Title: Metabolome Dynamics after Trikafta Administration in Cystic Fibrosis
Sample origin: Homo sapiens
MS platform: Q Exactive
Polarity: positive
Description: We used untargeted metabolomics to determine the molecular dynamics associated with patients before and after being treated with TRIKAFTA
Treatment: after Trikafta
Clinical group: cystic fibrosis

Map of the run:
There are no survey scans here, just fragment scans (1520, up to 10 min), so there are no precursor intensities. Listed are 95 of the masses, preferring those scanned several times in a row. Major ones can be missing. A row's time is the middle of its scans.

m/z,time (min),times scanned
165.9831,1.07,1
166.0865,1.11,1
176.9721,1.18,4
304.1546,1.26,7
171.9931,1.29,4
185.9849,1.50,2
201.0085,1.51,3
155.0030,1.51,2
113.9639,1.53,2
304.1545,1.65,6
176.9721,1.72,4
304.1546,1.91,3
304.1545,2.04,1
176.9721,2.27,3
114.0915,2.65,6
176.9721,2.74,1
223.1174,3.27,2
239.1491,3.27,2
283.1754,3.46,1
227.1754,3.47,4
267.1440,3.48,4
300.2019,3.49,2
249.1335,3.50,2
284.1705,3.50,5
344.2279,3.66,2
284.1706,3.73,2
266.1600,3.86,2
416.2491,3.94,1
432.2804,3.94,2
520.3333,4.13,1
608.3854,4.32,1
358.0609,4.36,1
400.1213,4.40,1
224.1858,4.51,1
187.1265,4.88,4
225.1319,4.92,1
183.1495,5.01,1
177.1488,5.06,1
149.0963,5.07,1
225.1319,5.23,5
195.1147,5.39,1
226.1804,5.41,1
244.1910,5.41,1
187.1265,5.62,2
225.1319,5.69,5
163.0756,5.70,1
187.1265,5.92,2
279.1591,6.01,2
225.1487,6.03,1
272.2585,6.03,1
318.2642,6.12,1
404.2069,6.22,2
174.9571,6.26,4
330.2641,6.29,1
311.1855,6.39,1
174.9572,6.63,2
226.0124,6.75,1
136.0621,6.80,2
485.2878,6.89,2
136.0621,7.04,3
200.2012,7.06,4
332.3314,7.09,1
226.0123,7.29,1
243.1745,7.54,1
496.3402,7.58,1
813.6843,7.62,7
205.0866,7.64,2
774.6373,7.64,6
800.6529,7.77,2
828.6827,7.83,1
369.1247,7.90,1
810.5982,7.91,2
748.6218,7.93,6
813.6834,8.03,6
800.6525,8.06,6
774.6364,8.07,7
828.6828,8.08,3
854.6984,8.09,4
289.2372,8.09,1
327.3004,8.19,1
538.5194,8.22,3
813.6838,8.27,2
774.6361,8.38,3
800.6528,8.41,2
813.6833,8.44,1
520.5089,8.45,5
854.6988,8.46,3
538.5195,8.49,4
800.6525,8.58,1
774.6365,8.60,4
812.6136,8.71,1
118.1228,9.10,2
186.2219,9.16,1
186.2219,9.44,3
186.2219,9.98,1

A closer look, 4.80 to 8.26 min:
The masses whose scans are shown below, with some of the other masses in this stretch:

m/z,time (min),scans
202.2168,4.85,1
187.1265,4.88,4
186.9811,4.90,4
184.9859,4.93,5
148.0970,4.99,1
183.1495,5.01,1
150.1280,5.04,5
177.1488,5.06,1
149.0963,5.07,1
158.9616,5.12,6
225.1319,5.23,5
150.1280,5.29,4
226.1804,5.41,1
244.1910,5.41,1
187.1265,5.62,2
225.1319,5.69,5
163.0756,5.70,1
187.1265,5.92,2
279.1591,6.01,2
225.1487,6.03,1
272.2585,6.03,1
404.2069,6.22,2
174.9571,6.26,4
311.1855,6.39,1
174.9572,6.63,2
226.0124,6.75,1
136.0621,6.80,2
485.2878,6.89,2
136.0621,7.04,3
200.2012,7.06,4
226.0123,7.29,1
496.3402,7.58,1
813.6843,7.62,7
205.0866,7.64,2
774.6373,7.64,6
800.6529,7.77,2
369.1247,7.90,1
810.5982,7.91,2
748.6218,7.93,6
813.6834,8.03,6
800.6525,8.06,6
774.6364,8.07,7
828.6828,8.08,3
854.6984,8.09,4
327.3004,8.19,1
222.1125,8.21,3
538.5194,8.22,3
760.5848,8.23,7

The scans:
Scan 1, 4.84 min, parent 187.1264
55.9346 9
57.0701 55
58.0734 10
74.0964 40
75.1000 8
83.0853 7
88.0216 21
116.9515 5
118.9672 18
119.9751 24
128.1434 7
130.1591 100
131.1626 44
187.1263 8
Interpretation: Tentative composition C9H19N2S+. This spectrum alone may not be enough to confirm it.

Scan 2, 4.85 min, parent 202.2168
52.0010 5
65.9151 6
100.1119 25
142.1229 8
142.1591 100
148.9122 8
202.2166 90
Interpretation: Ion C12H28NO+, likely [M+H]+ of C12H27NO; structure open.
Peaks: 100.1119: C6H14N+; 142.1591: C9H20N+; 202.2166: C12H28NO+ precursor

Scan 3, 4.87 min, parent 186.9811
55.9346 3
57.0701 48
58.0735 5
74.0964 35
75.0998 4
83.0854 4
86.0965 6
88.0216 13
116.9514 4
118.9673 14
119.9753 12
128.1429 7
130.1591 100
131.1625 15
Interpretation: Likely inorganic or metal-containing ion. This scan alone may not settle the call.

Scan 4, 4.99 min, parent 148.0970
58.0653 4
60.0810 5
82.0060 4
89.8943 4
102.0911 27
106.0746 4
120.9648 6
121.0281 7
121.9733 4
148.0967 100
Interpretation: Ion formula C6H14NO3+; adduct and structure open. This scan alone may not settle the call.
Peaks: 58.0653: C3H8N+; 60.0810: C3H10N+; 102.0911: C5H12NO+; 148.0967: C6H14NO3+ precursor

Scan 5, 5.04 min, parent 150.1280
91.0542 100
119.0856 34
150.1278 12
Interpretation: Ion formula C10H16N+; adduct and structure open. Class: Benzene and substituted derivatives.
Peaks: 91.0542: C7H7+; 119.0856: C9H11+; 150.1278: C10H16N+ precursor

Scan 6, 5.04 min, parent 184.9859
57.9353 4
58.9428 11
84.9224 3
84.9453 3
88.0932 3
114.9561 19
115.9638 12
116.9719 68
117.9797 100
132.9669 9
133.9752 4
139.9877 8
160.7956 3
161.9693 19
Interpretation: Likely inorganic or metal-containing ion.

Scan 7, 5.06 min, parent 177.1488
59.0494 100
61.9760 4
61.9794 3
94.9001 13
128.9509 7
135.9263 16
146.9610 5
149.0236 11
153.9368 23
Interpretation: Tentative composition C9H21O3+.
Peaks: 59.0494: C3H7O+

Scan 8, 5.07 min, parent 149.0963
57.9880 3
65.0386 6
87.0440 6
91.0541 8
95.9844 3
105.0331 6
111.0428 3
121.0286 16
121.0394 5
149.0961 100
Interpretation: Tentative composition C10H13O+.

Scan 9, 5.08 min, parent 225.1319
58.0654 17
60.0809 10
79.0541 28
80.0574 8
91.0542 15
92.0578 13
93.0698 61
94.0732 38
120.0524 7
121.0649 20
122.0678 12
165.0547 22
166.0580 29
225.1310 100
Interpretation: Losses from the precursor: C3H9N to 166.0580. Low-mass fragments fit 121.0649 C8H9O+, 93.0698 C7H9+, 91.0542 C7H7+, 79.0541 C6H7+, 60.0809 C3H10N+, 58.0654 C3H8N+. Possible markers: 91.0542 (benzyl or tropylium).

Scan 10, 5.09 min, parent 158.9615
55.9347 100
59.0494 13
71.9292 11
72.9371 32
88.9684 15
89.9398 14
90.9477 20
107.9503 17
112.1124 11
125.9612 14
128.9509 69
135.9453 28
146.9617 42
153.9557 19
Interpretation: Likely salt cluster ion.

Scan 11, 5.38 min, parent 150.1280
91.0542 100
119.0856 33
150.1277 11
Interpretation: Ion formula C10H16N+; adduct and structure open. Class: Benzene and substituted derivatives.
Peaks: 91.0542: C7H7+; 119.0856: C9H11+; 150.1277: C10H16N+ precursor

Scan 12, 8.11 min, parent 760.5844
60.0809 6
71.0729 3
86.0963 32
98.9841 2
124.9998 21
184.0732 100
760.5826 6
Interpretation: PC 34:1, C42H82NO8P, [M+H]+; phosphatidylcholine by its class-specific fragments.
Peaks: 60.0809: C3H10N+; 86.0963: C5H12N+; 124.9998: C2H6O4P+; 184.0732: C5H15NO4P+; 760.5826: C42H83NO8P+ precursor

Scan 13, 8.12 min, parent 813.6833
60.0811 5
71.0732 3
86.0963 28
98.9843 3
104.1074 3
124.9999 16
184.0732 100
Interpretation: sphingomyelin; SM 42:2;O2; C47H93N2O6P; [M+H]+. Only the total of carbons and double bonds is known.
Peaks: 60.0811: C3H10N+; 86.0963: C5H12N+; 124.9999: C2H6O4P+; 184.0732: C5H15NO4P+

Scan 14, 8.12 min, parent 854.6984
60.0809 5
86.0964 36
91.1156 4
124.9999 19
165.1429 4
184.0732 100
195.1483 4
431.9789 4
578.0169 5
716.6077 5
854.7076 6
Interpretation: [M+H]+ of PC O-42:3, C50H96NO7P (rule-based lipid annotation). Sum composition; the individual chains are not resolved.
Peaks: 60.0809: C3H10N+; 86.0964: C5H12N+; 124.9999: C2H6O4P+; 184.0732: C5H15NO4P+; 854.7076: C50H97NO7P+ precursor

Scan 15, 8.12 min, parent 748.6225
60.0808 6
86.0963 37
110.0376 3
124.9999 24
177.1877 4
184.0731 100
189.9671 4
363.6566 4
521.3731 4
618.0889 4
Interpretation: Level 3: PC O-34:0 | C42H86NO7P | [M+H]+.
Peaks: 60.0808: C3H10N+; 86.0963: C5H12N+; 124.9999: C2H6O4P+; 184.0731: C5H15NO4P+

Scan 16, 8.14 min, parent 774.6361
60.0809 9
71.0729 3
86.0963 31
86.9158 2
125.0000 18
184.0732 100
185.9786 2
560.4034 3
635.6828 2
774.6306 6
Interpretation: ether phosphatidylcholine; PC O-36:1; C44H88NO7P; [M+H]+.
Peaks: 60.0809: C3H10N+; 86.0963: C5H12N+; 125.0000: C2H6O4P+; 184.0732: C5H15NO4P+; 774.6306: C44H89NO7P+ precursor

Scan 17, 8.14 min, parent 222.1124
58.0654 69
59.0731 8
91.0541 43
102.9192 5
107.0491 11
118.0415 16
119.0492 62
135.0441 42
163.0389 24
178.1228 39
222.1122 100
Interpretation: Ion formula C12H16NO3+; adduct and structure open.
Peaks: 58.0654: C3H8N+; 91.0541: C7H7+; 107.0491: C7H7O+; 118.0415: C8H6O+•; 119.0492: C8H7O+; 135.0441: C8H7O2+; 163.0389: C9H7O3+; 178.1228: C11H16NO+; 222.1122: C12H16NO3+ precursor

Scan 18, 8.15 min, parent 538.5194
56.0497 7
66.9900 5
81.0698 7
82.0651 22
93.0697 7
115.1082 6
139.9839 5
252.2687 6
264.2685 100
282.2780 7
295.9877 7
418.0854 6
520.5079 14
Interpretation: ceramide; Cer 18:1;O2/16:0; C34H67NO3; [M+H]+.
Peaks: 56.0497: C3H6N+; 81.0698: C6H9+; 82.0651: C5H8N+; 93.0697: C7H9+; 252.2687: C17H34N+; 264.2685: C18H34N+; 520.5079: C34H66NO2+

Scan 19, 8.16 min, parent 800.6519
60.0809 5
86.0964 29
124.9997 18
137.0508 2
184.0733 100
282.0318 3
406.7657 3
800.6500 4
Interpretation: Level 3: PC O-38:2 | C46H90NO7P | [M+H]+.
Peaks: 60.0809: C3H10N+; 86.0964: C5H12N+; 124.9997: C2H6O4P+; 184.0733: C5H15NO4P+; 800.6500: C46H91NO7P+ precursor

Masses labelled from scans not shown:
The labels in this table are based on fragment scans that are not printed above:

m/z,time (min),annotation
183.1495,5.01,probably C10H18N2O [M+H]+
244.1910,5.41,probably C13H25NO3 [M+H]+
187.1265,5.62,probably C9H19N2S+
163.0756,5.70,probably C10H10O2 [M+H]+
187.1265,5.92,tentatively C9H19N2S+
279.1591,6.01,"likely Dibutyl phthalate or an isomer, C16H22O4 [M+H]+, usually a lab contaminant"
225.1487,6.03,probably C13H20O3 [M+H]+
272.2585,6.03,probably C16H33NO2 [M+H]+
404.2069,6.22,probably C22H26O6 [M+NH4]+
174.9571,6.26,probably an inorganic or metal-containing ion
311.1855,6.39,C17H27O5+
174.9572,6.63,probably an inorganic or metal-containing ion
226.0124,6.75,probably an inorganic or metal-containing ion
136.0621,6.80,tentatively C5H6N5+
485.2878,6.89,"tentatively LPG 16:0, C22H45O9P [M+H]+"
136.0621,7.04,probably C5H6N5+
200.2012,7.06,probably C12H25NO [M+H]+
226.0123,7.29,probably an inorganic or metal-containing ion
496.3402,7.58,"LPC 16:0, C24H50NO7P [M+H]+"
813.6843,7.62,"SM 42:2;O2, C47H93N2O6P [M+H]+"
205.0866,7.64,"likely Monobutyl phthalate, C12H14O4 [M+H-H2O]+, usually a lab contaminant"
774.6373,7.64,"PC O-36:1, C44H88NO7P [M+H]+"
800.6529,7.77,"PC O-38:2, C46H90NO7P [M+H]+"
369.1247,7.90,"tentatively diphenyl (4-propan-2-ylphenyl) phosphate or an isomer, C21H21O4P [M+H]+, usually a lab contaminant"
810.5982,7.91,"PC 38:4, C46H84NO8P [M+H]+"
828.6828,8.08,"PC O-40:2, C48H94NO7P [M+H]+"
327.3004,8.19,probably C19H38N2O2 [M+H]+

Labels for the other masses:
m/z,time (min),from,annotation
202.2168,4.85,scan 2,probably C12H27NO [M+H]+
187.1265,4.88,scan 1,tentatively C9H19N2S+
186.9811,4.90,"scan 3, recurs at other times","probably an inorganic or metal-containing ion (perhaps background, or a peak's tail)"
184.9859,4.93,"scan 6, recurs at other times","probably an inorganic or metal-containing ion (perhaps background, or a peak's tail)"
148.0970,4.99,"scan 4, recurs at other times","probably C6H14NO3+ (perhaps background, or a peak's tail)"
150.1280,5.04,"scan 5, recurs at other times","C10H16N+ (perhaps background, or a peak's tail)"
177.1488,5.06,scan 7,tentatively C9H21O3+
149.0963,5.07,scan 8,tentatively C10H13O+
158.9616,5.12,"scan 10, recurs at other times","probably a salt cluster ion (perhaps background, or a peak's tail)"
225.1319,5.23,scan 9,unlabelled
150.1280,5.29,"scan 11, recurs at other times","C10H16N+ (perhaps background, or a peak's tail)"
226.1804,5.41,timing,probably [M+H-H2O]+ of the molecule that gives 244.1910 (C13H25NO3)
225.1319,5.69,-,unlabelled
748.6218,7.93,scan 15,"PC O-34:0, C42H86NO7P [M+H]+"
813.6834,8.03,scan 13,"SM 42:2;O2, C47H93N2O6P [M+H]+"
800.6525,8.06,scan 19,"PC O-38:2, C46H90NO7P [M+H]+"
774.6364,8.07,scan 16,"PC O-36:1, C44H88NO7P [M+H]+"
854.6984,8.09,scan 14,"PC O-42:3, C50H96NO7P [M+H]+"
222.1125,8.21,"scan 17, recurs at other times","C12H16NO3+ (perhaps background, or a peak's tail)"
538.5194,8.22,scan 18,"Cer 18:1;O2/16:0, C34H67NO3 [M+H]+"
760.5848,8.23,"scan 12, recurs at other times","PC 34:1, C42H82NO8P [M+H]+ (perhaps background, or a peak's tail)"

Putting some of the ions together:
- At 5.41 min, 2 masses probably come from one molecule, C13H25NO3: 244.1910 [M+H]+ and 226.1804 [M+H-H2O]+.